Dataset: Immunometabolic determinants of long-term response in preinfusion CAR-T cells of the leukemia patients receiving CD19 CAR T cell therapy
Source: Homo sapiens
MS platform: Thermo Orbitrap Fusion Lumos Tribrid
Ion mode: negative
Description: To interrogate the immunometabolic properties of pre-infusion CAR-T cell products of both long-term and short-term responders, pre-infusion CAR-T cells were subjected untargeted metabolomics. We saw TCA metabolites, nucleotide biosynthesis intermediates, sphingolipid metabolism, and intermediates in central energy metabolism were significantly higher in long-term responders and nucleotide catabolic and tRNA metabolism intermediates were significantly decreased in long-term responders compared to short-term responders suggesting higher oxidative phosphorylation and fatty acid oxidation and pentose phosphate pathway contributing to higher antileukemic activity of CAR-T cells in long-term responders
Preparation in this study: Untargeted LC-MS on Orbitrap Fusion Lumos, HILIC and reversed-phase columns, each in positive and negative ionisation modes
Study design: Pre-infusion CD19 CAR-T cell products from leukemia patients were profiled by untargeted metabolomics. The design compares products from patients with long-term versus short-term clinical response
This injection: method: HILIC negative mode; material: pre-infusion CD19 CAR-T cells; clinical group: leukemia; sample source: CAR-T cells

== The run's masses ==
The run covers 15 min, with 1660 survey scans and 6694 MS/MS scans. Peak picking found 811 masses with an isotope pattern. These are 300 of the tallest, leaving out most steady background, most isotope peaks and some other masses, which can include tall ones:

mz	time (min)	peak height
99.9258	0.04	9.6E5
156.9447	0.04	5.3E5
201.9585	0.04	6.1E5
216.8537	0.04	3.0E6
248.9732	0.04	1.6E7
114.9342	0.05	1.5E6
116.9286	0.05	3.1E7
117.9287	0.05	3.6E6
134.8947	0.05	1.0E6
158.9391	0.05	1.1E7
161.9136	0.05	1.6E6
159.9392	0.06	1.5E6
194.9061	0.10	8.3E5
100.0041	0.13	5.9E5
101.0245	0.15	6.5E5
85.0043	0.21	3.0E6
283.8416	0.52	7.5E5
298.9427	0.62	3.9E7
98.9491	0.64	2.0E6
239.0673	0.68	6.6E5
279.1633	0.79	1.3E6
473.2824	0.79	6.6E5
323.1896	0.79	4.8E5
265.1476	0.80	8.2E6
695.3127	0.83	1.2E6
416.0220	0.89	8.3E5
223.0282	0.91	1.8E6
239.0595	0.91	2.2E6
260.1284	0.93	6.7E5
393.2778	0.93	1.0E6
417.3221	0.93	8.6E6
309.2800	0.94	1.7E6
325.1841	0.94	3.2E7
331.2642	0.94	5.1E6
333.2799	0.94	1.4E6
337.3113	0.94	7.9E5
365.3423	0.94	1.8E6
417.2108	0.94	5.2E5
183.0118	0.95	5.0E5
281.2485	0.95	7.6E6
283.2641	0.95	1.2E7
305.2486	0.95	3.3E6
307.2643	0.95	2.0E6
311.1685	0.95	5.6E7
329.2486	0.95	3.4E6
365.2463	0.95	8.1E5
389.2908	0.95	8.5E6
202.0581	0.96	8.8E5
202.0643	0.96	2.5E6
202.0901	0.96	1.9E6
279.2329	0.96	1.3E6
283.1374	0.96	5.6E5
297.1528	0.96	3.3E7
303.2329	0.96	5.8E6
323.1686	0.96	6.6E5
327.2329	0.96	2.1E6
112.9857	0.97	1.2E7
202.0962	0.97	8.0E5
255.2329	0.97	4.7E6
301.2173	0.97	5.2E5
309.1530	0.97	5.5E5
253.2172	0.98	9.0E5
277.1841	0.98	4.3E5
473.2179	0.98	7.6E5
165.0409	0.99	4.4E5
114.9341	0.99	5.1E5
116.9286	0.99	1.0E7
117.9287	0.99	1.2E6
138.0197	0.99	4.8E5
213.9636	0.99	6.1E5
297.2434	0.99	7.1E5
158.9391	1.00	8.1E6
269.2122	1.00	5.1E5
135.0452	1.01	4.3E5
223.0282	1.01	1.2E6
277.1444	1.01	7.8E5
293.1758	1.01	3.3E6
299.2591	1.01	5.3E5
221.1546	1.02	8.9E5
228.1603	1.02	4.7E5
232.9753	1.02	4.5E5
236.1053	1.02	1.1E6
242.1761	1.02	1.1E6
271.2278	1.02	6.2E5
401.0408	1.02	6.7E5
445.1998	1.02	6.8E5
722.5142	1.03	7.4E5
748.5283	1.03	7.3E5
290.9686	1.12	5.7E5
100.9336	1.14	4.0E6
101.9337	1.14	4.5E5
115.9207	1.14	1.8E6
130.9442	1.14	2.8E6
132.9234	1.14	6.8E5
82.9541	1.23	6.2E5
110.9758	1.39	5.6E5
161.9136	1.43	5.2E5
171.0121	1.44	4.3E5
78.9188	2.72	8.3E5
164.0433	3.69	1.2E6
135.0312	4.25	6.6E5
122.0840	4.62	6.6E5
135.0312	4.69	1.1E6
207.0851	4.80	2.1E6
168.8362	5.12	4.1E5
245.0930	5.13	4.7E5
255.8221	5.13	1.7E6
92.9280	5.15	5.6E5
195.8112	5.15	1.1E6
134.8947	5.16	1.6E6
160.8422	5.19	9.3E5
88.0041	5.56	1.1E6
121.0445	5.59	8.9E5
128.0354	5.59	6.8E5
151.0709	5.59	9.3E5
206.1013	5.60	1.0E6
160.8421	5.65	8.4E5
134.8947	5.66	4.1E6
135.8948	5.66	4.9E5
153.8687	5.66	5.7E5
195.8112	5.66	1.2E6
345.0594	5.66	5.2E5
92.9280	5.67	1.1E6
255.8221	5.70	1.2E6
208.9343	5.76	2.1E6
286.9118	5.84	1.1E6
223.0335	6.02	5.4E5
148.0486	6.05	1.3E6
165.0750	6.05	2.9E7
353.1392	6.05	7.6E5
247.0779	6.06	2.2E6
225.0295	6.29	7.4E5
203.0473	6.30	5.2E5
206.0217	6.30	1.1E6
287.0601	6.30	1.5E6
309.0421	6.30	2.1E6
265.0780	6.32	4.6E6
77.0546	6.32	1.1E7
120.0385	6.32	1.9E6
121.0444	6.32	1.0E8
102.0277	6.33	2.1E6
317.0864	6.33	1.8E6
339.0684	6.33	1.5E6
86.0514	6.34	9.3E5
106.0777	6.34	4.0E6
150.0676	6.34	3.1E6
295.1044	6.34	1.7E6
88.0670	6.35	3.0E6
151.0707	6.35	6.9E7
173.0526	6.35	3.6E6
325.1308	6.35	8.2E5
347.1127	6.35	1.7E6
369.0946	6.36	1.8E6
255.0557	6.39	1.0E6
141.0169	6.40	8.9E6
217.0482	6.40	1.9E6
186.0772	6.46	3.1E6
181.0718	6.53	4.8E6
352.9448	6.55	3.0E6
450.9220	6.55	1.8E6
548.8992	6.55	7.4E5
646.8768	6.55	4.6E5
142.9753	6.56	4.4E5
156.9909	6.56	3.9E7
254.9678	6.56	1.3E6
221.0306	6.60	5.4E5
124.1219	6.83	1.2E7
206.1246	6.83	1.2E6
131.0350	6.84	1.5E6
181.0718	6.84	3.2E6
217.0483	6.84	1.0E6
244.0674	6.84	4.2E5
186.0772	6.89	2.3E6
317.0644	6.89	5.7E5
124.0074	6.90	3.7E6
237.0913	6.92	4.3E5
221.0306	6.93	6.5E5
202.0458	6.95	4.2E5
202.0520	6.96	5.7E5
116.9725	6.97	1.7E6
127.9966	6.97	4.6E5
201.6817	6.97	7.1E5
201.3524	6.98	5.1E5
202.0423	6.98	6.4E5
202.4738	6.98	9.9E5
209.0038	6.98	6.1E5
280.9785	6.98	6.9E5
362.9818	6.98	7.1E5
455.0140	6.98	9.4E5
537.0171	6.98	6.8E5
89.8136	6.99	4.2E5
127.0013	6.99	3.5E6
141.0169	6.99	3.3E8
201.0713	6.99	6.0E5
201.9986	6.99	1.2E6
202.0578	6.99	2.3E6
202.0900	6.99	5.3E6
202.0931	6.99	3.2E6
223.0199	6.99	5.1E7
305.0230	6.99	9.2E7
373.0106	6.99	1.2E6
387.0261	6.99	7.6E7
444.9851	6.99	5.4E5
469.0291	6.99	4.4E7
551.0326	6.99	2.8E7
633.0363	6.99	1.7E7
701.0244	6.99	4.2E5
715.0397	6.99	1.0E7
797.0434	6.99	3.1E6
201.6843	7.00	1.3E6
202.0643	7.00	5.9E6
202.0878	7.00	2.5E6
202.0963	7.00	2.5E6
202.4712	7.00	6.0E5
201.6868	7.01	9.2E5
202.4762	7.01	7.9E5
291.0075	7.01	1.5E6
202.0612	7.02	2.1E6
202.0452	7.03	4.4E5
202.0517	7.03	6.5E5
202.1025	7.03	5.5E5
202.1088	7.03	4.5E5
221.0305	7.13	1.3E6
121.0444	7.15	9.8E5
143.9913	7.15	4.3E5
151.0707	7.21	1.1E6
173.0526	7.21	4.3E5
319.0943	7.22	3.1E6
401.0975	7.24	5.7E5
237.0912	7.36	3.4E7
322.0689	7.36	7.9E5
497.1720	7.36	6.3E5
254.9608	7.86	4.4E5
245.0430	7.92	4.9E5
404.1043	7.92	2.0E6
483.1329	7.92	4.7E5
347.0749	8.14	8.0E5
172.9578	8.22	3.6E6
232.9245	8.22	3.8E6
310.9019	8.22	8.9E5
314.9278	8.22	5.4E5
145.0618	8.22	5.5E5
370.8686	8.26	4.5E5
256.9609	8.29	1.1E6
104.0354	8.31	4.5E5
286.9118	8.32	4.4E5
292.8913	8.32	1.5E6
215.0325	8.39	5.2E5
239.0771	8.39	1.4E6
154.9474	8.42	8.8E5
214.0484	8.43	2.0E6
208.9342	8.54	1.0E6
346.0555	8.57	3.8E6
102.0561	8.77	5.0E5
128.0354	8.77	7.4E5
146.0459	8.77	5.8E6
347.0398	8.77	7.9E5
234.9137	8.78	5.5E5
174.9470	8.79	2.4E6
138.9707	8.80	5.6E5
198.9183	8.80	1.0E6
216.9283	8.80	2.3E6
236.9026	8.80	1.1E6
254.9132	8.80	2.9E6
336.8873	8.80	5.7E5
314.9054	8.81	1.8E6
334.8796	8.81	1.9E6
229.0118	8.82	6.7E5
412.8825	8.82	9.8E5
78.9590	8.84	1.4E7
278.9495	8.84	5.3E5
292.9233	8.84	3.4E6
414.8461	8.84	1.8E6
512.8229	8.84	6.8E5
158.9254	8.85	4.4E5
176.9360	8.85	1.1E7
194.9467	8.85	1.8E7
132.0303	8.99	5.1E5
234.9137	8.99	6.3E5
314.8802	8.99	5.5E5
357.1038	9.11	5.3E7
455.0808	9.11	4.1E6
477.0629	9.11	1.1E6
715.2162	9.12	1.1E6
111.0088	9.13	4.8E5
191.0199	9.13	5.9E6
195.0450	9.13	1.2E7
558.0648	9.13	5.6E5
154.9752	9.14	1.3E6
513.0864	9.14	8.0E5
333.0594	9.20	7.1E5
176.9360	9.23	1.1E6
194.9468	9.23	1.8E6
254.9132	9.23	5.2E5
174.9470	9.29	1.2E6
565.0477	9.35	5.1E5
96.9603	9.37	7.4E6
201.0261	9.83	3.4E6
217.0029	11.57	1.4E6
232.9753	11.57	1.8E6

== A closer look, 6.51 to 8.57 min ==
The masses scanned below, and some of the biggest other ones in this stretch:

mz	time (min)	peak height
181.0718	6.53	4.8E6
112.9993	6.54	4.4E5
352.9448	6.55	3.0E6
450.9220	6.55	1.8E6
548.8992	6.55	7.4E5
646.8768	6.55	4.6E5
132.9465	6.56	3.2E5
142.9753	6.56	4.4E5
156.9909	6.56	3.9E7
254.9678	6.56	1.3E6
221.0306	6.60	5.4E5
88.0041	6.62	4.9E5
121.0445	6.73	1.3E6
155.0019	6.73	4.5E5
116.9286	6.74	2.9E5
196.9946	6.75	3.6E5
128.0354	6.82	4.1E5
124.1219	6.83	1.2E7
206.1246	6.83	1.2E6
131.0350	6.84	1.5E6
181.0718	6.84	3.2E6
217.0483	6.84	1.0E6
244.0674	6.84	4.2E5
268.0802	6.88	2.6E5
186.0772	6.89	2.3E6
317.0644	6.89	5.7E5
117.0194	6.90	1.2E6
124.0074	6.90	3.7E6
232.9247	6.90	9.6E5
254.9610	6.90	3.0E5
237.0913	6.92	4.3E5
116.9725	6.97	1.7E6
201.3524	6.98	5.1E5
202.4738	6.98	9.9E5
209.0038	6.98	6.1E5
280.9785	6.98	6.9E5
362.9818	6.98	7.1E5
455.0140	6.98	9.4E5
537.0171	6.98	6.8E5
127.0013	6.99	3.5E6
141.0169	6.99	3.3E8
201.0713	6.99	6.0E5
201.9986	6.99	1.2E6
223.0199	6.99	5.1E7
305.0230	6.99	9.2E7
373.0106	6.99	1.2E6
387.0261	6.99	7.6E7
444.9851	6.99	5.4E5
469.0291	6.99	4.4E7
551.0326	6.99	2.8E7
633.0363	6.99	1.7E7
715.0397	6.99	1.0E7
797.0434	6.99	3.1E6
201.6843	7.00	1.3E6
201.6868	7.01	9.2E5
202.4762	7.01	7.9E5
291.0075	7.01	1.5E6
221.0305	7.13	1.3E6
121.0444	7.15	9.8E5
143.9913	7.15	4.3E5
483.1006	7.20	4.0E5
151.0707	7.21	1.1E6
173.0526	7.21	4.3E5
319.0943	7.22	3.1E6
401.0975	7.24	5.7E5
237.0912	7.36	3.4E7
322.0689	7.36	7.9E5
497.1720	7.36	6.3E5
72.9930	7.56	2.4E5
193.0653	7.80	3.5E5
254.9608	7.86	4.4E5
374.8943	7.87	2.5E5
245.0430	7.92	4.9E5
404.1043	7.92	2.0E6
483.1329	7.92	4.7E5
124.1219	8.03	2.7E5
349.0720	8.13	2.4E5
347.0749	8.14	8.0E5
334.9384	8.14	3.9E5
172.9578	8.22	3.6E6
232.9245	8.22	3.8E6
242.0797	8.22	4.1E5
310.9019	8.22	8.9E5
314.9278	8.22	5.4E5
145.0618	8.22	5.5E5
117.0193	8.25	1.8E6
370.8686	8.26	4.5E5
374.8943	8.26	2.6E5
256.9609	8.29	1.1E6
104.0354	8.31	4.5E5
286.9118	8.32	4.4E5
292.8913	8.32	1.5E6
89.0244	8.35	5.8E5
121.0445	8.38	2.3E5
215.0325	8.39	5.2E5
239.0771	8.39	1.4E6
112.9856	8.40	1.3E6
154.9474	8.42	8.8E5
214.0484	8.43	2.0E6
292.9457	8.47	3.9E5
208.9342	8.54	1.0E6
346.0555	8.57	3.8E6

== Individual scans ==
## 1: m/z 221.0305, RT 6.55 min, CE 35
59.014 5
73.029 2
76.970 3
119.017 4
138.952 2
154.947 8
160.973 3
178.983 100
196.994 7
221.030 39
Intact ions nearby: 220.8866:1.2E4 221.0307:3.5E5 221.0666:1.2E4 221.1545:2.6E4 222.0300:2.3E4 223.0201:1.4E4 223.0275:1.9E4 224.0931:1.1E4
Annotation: Likely inorganic or metal-containing ion. A better scan would help confirm this. Estimated probability 0.78.

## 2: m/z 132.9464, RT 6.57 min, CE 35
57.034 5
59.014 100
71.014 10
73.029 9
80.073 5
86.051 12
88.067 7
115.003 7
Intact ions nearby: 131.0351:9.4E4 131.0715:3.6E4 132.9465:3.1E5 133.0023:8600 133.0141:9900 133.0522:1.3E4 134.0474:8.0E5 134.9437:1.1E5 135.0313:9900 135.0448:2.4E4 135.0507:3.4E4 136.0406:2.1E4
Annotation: No confident match or formula.

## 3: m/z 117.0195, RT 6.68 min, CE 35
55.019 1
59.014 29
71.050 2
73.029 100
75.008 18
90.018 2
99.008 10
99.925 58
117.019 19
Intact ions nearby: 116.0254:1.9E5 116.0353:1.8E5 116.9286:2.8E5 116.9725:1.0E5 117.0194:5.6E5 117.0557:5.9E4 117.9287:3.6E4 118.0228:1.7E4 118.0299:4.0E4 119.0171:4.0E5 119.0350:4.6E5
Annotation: [M-H]- of C4H6O4; best candidate, uncertain: Succinic acid, O=C(O)CCC(=O)O. Estimated probability 0.63.
Peaks:
59.014: C2H3O2- (C2H2O2 lost)
73.029: C3H5O2- (CO2 lost)
75.008: C2H3O3- (C2H2O lost)
99.008: C4H3O3- (H2O lost)
117.019: C4H5O4- (precursor)
Ranked candidates for C4H6O4 [M-H]-:
Succinic acid, O=C(O)CCC(=O)O, p=63%
other, p=37%

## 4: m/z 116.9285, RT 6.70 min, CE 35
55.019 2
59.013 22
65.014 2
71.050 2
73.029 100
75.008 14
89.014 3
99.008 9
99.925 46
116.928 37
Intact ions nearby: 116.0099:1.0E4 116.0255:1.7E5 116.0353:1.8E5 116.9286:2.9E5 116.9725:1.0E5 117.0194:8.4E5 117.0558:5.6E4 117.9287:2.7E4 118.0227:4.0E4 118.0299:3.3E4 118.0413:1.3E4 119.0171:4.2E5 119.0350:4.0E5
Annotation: No annotation. The spectrum may be mixed.

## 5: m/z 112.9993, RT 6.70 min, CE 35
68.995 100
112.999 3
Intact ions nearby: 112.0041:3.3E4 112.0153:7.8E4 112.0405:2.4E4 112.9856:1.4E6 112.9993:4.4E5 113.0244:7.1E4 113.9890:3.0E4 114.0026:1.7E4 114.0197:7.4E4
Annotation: Ion formula probably C3HN2O3-. A better scan would help confirm this. Much of the strong signal is not assigned to this ion. The spectrum may be mixed.

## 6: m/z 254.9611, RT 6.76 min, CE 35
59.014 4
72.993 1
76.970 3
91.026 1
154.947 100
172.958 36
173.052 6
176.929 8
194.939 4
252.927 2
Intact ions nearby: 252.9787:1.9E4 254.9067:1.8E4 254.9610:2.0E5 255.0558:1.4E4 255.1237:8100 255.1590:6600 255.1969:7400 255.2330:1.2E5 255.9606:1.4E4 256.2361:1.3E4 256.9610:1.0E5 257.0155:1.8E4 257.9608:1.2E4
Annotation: Likely inorganic or metal-containing ion. Estimated probability 0.80.

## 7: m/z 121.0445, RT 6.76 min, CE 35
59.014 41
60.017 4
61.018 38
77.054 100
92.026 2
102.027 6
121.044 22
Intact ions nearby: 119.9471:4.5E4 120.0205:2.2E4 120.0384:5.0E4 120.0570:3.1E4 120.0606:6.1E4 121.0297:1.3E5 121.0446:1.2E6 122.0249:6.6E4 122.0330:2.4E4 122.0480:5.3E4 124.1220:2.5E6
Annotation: Losses from the precursor: CO2 to 77.054.

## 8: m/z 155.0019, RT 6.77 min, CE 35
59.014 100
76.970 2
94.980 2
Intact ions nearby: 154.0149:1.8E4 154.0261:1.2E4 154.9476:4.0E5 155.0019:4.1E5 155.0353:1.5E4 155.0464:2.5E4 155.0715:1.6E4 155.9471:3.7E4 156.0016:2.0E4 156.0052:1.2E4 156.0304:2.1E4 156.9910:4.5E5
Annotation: Ion formula probably C3H7O5S-. A better scan would help confirm this. Estimated probability 0.87. The spectrum may be mixed.
Peaks:
59.014: C2H3O2- (CH4O3S lost)

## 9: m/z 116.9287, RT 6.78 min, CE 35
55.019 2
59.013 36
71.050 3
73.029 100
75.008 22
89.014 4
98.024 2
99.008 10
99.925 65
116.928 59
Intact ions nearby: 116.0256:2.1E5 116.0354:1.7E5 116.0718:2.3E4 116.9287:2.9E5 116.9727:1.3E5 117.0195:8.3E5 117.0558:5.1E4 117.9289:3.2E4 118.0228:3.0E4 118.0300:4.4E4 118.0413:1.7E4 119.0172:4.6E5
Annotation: Unassigned. The spectrum may be mixed.

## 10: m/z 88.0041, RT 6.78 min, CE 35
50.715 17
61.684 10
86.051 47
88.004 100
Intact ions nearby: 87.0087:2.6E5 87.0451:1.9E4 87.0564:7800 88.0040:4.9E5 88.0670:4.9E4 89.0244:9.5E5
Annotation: Ion formula C2H2NO3-; adduct and structure open. A better scan would help confirm this.

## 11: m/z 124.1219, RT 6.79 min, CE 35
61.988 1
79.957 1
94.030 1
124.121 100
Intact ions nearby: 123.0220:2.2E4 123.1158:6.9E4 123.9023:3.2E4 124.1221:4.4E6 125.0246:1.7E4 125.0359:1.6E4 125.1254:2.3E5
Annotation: Likely inorganic or metal-containing ion. A better scan would help confirm this. Estimated probability 0.78.

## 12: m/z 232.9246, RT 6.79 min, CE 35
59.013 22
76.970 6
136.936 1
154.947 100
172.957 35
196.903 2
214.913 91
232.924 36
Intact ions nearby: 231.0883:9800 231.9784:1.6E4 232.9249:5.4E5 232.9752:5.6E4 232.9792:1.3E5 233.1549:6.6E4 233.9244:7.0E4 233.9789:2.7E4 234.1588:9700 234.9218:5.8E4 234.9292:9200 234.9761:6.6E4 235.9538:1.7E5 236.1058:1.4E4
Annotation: Likely inorganic or metal-containing ion. Estimated probability 0.80.

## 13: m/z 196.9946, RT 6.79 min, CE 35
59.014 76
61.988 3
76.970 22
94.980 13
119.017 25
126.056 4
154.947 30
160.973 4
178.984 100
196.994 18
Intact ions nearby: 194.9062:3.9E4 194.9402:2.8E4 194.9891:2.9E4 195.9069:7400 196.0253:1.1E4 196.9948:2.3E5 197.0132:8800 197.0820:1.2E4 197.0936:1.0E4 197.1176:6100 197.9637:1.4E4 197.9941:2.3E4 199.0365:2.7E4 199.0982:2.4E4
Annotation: Formula candidates: C5H9O4S2-, score 0.82. The first would be C5H10O4S2 as [M-H]-. Under C5H9O4S2-: peaks explained: 178.984 C5H7O3S2-, 154.947 C2H3O4S2-, 119.017 C4H7O2S-, 94.980 CH3O3S-, 76.970 CHO2S-, 59.014 C2H3O2-. Losses from the precursor: H2O to 178.984, C3H6 to 154.947.

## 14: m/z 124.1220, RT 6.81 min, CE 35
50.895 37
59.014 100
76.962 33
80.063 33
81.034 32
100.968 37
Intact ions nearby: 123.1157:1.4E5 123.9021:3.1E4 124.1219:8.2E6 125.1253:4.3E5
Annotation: Likely inorganic or metal-containing ion. A better scan would help confirm this. Estimated probability 0.78.

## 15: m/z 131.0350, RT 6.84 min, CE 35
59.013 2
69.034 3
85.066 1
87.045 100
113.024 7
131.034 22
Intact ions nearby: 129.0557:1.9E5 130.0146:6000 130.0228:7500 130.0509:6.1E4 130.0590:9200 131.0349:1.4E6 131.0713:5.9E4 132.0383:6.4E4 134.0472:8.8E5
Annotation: [M-H]- of C5H8O4; best candidate, uncertain: Glutaric acid, O=C(O)CCCC(=O)O. Estimated probability 0.65.
Peaks:
87.045: C4H7O2- (CO2 lost)
113.024: C5H5O3- (H2O lost)
131.034: C5H7O4- (precursor)
Ranked candidates for C5H8O4 [M-H]-:
Glutaric acid, O=C(O)CCCC(=O)O, p=65%
Methylsuccinic acid, CC(CC(=O)O)C(=O)O, p=4%
2-hydroxy-2-methyl-3-oxobutanoic acid, CC(=O)C(C)(O)C(=O)O, p=3%
other, p=28%

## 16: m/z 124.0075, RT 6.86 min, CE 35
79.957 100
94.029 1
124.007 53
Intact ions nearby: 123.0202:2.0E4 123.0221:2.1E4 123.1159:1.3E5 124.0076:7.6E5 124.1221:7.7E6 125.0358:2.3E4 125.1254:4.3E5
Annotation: Likely Taurine, NCCS(=O)(=O)O (C2H7NO3S, [M-H]-). Estimated probability 0.90. The spectrum may be mixed.
Ranked candidates for C2H7NO3S [M-H]-:
Taurine, NCCS(=O)(=O)O, p=90%
other, p=10%

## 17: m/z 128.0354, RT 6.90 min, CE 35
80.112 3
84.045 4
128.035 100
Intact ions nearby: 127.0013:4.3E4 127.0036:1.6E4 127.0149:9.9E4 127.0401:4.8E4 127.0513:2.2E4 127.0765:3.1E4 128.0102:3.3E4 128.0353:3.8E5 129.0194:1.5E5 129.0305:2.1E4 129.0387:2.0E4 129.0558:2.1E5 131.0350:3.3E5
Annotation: Ion formula C5H6NO3-; adduct and structure open. A better scan would help confirm this. Estimated probability 0.96.
Peaks:
84.045: C4H6NO- (CO2 lost)
128.035: C5H6NO3- (precursor)

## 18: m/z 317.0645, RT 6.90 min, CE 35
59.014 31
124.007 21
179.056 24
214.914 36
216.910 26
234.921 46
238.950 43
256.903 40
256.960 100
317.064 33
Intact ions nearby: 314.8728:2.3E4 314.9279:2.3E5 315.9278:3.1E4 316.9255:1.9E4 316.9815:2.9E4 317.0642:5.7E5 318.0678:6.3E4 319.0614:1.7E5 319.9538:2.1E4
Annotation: Likely inorganic or metal-containing ion. Estimated probability 0.80.

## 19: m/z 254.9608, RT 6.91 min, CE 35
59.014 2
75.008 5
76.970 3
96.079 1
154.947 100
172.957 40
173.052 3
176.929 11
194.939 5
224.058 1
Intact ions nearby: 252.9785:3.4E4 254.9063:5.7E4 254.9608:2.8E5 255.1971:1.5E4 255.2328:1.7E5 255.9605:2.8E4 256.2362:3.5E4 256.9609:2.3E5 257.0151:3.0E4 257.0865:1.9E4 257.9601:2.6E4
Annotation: Likely inorganic or metal-containing ion. Estimated probability 0.80.

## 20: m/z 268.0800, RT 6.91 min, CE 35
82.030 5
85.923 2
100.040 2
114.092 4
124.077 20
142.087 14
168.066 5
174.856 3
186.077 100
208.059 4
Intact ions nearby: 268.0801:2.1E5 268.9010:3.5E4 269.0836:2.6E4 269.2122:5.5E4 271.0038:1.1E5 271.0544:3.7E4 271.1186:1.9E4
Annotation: Fragments with one fitting formula: 168.066 C8H10NO3-, 142.087 C7H12NO2-, 124.077 C7H10NO-.

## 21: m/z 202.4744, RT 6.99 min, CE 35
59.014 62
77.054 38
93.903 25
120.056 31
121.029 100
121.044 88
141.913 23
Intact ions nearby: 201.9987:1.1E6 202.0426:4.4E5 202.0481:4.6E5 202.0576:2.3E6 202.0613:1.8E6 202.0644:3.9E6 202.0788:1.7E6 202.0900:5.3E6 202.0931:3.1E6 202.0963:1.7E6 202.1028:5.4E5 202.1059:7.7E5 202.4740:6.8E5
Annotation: Likely multiply charged ion. This ion alone may not settle the call. Estimated probability 0.90. The spectrum may be mixed.

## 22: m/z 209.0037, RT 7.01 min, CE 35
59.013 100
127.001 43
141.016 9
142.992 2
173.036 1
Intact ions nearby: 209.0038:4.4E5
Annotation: Probably not a sample metabolite as such: salt cluster ion, C5H7O6Na2-. Estimated probability 0.97.

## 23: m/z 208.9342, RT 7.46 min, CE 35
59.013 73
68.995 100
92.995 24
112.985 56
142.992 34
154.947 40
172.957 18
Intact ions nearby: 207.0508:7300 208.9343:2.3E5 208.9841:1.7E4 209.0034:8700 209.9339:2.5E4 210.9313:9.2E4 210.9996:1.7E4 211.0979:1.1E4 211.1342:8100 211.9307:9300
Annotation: Losses from the precursor: HCl to 172.957.

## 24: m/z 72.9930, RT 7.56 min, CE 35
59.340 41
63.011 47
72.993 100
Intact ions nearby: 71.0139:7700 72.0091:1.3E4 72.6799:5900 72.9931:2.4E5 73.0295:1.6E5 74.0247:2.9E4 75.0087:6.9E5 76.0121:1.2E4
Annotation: Ion formula probably C2HO3-. This ion alone may not settle the call.

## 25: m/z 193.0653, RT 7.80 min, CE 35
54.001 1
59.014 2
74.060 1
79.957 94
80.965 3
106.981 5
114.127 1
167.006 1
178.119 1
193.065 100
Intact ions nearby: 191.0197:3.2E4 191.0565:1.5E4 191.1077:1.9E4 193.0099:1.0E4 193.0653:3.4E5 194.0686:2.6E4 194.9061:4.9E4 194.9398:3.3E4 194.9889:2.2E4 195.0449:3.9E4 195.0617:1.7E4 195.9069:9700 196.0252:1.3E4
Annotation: Likely 2-piperazin-1-ylethanesulfonic acid, O=S(=O)(O)CCN1CCNCC1 (C6H14N2O3S, [M-H]-). Estimated probability 0.73.
Peaks:
106.981: C2H3O3S- (C4H10N2 lost)
193.065: C6H13N2O3S- (precursor)
Ranked candidates for C6H14N2O3S [M-H]-:
2-piperazin-1-ylethanesulfonic acid, O=S(=O)(O)CCN1CCNCC1, p=73%
other, p=27%

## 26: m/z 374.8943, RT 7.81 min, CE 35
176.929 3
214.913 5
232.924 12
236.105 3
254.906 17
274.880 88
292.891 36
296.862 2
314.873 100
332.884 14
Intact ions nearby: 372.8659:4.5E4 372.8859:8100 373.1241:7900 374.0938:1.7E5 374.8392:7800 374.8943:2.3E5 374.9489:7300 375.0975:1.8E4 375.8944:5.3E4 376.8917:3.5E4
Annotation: Likely inorganic or metal-containing ion. Estimated probability 0.80.

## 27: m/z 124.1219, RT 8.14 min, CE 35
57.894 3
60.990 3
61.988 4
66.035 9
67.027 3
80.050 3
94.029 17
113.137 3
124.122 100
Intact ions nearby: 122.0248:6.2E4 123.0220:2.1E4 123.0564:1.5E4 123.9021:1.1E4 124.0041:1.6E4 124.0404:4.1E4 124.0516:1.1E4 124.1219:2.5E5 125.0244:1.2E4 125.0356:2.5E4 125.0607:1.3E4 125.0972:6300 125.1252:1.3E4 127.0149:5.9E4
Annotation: Unknown.

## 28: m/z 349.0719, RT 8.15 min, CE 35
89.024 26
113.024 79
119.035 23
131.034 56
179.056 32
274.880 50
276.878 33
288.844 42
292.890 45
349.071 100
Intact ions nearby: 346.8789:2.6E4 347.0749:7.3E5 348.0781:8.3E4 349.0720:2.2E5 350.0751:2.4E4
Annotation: Fragments with one fitting formula: 131.034 C5H7O4-, 119.035 C4H7O4-, 113.024 C5H5O3-, 89.024 C3H5O3-.

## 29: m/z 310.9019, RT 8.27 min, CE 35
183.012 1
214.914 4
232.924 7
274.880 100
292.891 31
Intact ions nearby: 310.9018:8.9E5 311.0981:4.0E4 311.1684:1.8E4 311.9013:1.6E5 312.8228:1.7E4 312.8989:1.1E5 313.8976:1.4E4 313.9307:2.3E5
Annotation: Losses from the precursor: H2O to 292.891, 2 H2O to 274.880.

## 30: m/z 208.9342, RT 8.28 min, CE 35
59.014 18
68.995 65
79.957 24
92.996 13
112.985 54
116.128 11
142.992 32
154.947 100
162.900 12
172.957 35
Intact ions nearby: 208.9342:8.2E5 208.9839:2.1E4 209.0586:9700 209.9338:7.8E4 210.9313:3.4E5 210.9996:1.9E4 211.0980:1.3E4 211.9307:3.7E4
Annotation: Losses from the precursor: HCl to 172.957.

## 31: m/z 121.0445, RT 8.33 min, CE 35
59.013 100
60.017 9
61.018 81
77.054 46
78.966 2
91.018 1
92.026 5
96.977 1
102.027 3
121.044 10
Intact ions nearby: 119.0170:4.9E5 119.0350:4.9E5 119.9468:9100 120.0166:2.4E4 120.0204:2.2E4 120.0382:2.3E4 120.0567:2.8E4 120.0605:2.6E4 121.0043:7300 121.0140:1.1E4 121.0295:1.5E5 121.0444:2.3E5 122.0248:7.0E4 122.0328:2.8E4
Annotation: Losses from the precursor: CO2 to 77.054.

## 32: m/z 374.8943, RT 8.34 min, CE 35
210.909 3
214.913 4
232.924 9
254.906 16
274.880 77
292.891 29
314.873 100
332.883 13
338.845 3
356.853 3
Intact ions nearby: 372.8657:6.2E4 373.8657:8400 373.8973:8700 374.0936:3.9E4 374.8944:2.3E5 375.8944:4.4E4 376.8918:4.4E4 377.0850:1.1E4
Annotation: Likely inorganic or metal-containing ion. Estimated probability 0.80.

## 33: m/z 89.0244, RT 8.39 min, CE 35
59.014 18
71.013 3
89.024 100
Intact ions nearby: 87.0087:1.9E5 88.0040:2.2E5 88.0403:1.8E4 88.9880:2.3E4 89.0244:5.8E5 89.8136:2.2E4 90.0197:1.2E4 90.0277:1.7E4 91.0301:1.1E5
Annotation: Likely formula C3H6O3 ([M-H]-, ion C3H5O3-). Estimated probability 0.99. Likely class: Organooxygen compounds.
Peaks:
59.014: C2H3O2- (CH2O lost)
71.013: C3H3O2- (H2O lost)
89.024: C3H5O3- (precursor)
Ranked candidates for C3H6O3 [M-H]-:
Glyceraldehyde, O=CC(O)CO, p=18%
3-hydroxypropionic acid, O=C(O)CCO, p=16%
Lactic acid, CC(O)C(=O)O, p=5%
other, p=61%

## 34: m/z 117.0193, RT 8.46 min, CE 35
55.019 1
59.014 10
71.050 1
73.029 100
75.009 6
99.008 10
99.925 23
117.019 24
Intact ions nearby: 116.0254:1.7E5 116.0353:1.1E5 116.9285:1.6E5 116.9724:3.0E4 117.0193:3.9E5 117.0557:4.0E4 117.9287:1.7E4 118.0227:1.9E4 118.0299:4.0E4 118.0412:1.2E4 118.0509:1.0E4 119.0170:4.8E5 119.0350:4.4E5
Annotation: [M-H]- of C4H6O4; best candidate, uncertain: Succinic acid, O=C(O)CCC(=O)O. Estimated probability 0.63.
Peaks:
59.014: C2H3O2- (C2H2O2 lost)
73.029: C3H5O2- (CO2 lost)
75.009: C2H3O3- (C2H2O lost)
99.008: C4H3O3- (H2O lost)
117.019: C4H5O4- (precursor)
Ranked candidates for C4H6O4 [M-H]-:
Succinic acid, O=C(O)CCC(=O)O, p=63%
other, p=37%

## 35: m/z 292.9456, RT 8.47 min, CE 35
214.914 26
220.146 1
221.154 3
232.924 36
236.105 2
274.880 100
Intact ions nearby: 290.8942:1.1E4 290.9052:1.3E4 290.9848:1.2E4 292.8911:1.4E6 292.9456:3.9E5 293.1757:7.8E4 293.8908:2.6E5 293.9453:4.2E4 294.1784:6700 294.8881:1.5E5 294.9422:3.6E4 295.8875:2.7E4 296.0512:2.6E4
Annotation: Likely inorganic or metal-containing ion. Estimated probability 0.80. The spectrum may be mixed.

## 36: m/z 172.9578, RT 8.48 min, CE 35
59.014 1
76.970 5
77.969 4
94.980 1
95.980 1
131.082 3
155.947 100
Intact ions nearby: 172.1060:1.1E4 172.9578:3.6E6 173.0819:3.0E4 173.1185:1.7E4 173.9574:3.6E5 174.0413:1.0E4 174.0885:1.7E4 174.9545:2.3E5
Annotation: Likely inorganic or metal-containing ion. A better scan would help confirm this. Estimated probability 0.78.

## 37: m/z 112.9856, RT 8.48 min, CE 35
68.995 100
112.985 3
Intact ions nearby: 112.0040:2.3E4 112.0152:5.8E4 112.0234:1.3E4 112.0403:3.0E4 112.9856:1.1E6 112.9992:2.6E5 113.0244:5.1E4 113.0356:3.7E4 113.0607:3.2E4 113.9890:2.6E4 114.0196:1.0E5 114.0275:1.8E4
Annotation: [M-H]- of C2HF3O2; best candidate, uncertain: Trifluoroacetic acid, O=C(O)C(F)(F)F. Estimated probability 0.50. Likely class: Carboxylic acids and derivatives. A better scan would help confirm this.
Peaks:
68.995: CF3- (CO2 lost)
112.985: C2F3O2- (precursor)
Ranked candidates for C2HF3O2 [M-H]-:
Trifluoroacetic acid, O=C(O)C(F)(F)F, p=50%
2,2-difluoro-2-hydroxyacetyl fluoride, O=C(F)C(O)(F)F, p=8%
3,3,4-trifluorodioxetane, FC1OOC1(F)F, p=3%
other, p=39%

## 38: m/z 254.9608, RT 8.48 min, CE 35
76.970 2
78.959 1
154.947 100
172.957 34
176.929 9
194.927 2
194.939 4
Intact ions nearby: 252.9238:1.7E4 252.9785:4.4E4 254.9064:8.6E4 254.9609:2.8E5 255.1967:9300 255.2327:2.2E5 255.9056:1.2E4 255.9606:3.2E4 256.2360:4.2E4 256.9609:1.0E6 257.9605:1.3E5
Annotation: Likely inorganic or metal-containing ion. Estimated probability 0.80. The spectrum may be mixed.

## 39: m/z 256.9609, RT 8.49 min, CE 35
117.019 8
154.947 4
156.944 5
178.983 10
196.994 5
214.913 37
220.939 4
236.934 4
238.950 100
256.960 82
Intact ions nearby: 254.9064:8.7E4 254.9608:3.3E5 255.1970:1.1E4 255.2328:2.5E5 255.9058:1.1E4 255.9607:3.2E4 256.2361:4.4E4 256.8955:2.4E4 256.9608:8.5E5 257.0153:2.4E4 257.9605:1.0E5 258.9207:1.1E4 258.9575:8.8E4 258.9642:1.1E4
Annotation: Likely inorganic or metal-containing ion. Estimated probability 0.80.

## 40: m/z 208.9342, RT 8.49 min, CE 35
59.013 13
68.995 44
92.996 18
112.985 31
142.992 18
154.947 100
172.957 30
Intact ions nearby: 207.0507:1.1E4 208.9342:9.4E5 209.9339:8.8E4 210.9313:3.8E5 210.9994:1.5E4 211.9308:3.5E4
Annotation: Losses from the precursor: HCl to 172.957.

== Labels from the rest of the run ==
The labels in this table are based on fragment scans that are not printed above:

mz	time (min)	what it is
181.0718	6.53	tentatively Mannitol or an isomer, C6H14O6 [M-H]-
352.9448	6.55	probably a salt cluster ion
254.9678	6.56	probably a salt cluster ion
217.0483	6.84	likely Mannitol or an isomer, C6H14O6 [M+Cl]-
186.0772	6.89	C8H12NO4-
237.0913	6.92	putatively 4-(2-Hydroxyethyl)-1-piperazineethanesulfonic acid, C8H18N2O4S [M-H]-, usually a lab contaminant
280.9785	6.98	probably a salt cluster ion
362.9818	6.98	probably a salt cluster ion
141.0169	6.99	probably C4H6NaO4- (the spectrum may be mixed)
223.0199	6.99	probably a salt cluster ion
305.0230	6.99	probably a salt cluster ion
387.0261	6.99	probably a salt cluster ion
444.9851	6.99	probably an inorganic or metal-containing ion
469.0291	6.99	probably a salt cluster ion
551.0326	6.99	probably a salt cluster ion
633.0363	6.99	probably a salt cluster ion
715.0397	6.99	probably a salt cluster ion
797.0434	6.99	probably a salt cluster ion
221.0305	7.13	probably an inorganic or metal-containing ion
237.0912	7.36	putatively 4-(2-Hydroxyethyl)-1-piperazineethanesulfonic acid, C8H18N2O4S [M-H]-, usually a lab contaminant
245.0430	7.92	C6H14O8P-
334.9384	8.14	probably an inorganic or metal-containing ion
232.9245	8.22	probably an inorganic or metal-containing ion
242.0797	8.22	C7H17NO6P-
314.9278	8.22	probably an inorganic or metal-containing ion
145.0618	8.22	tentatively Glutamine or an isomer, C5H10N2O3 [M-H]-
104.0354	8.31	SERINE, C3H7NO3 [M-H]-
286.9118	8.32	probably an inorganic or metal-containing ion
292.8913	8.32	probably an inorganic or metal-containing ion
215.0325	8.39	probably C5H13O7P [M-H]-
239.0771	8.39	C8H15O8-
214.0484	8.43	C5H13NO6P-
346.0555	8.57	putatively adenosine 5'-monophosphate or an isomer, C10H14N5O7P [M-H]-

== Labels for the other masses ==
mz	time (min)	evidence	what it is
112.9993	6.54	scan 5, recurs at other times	tentatively C3HN2O3- (the spectrum may be mixed) (perhaps background, or a peak's tail)
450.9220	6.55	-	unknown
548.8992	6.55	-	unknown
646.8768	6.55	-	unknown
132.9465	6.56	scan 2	unknown
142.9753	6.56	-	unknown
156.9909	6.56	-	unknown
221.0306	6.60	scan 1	probably an inorganic or metal-containing ion
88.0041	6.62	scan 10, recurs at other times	probably C2H2NO3- (perhaps background, or a peak's tail)
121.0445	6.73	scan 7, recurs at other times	unknown (perhaps background, or a peak's tail)
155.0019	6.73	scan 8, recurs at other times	tentatively C3H7O5S- (the spectrum may be mixed) (perhaps background, or a peak's tail)
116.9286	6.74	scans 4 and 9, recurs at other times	unknown (perhaps background, or a peak's tail)
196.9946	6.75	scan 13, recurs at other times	unknown (perhaps background, or a peak's tail)
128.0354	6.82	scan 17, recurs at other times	probably C5H6NO3- (perhaps background, or a peak's tail)
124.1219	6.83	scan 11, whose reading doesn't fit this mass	unknown
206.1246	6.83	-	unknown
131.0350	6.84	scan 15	tentatively Glutaric acid, C5H8O4 [M-H]-
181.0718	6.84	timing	probably [M-H]- of the molecule that gives 217.0483 (likely Mannitol or an isomer)
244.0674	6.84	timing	probably [M+NO3]- of the molecule that gives 217.0483 (likely Mannitol or an isomer)
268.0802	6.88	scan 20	unknown
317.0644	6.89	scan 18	probably an inorganic or metal-containing ion
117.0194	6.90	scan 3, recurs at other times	tentatively Succinic acid, C4H6O4 [M-H]- (perhaps background, or a peak's tail)
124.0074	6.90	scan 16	likely Taurine, C2H7NO3S [M-H]- (the spectrum may be mixed)
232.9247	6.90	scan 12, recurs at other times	probably an inorganic or metal-containing ion (perhaps background, or a peak's tail)
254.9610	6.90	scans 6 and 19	probably an inorganic or metal-containing ion
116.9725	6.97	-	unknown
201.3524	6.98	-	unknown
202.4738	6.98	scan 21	probably a multiply charged ion
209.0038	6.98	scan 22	probably a salt cluster ion
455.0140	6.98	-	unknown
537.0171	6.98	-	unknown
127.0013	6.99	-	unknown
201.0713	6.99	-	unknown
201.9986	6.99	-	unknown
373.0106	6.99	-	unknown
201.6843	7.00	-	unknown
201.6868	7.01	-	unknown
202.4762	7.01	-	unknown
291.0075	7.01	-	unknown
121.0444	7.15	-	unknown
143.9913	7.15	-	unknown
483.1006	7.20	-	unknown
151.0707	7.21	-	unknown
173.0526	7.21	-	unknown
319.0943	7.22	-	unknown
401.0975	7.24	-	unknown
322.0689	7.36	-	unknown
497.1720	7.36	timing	probably [2M+Na-2H]- of the molecule that gives 237.0912 (C8H18N2O4S), usually a lab contaminant
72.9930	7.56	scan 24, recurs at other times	tentatively C2HO3- (perhaps background, or a peak's tail)
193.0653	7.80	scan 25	likely 2-piperazin-1-ylethanesulfonic acid, C6H14N2O3S [M-H]-, usually a lab contaminant
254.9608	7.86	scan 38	probably an inorganic or metal-containing ion
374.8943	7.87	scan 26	probably an inorganic or metal-containing ion
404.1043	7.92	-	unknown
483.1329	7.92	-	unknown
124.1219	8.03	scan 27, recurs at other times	unknown (perhaps background, or a peak's tail)
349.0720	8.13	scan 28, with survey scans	probably an isotope peak of 347.0749
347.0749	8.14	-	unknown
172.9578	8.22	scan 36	probably an inorganic or metal-containing ion
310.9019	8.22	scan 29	unknown
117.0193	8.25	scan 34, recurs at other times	tentatively Succinic acid, C4H6O4 [M-H]- (perhaps background, or a peak's tail)
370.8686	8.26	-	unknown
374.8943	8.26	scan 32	probably an inorganic or metal-containing ion
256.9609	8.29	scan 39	probably an inorganic or metal-containing ion
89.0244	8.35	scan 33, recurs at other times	probably C3H6O3 [M-H]- (perhaps background, or a peak's tail)
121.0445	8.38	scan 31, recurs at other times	unknown (perhaps background, or a peak's tail)
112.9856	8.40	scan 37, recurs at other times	tentatively Trifluoroacetic acid, C2HF3O2 [M-H]-, usually a lab contaminant (perhaps background, or a peak's tail)
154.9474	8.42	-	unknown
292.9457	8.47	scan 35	probably an inorganic or metal-containing ion
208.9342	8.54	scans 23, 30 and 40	unknown

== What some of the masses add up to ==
- At 6.84 min, 3 masses probably come from one molecule, likely Mannitol or an isomer (C6H14O6): 217.0483 [M+Cl]-, 181.0718 [M-H]- and 244.0674 [M+NO3]-.
- At 7.36 min, 2 masses probably come from one molecule, putatively 4-(2-Hydroxyethyl)-1-piperazineethanesulfonic acid (C8H18N2O4S), usually a lab contaminant: 237.0912 [M-H]- and 497.1720 [2M+Na-2H]-.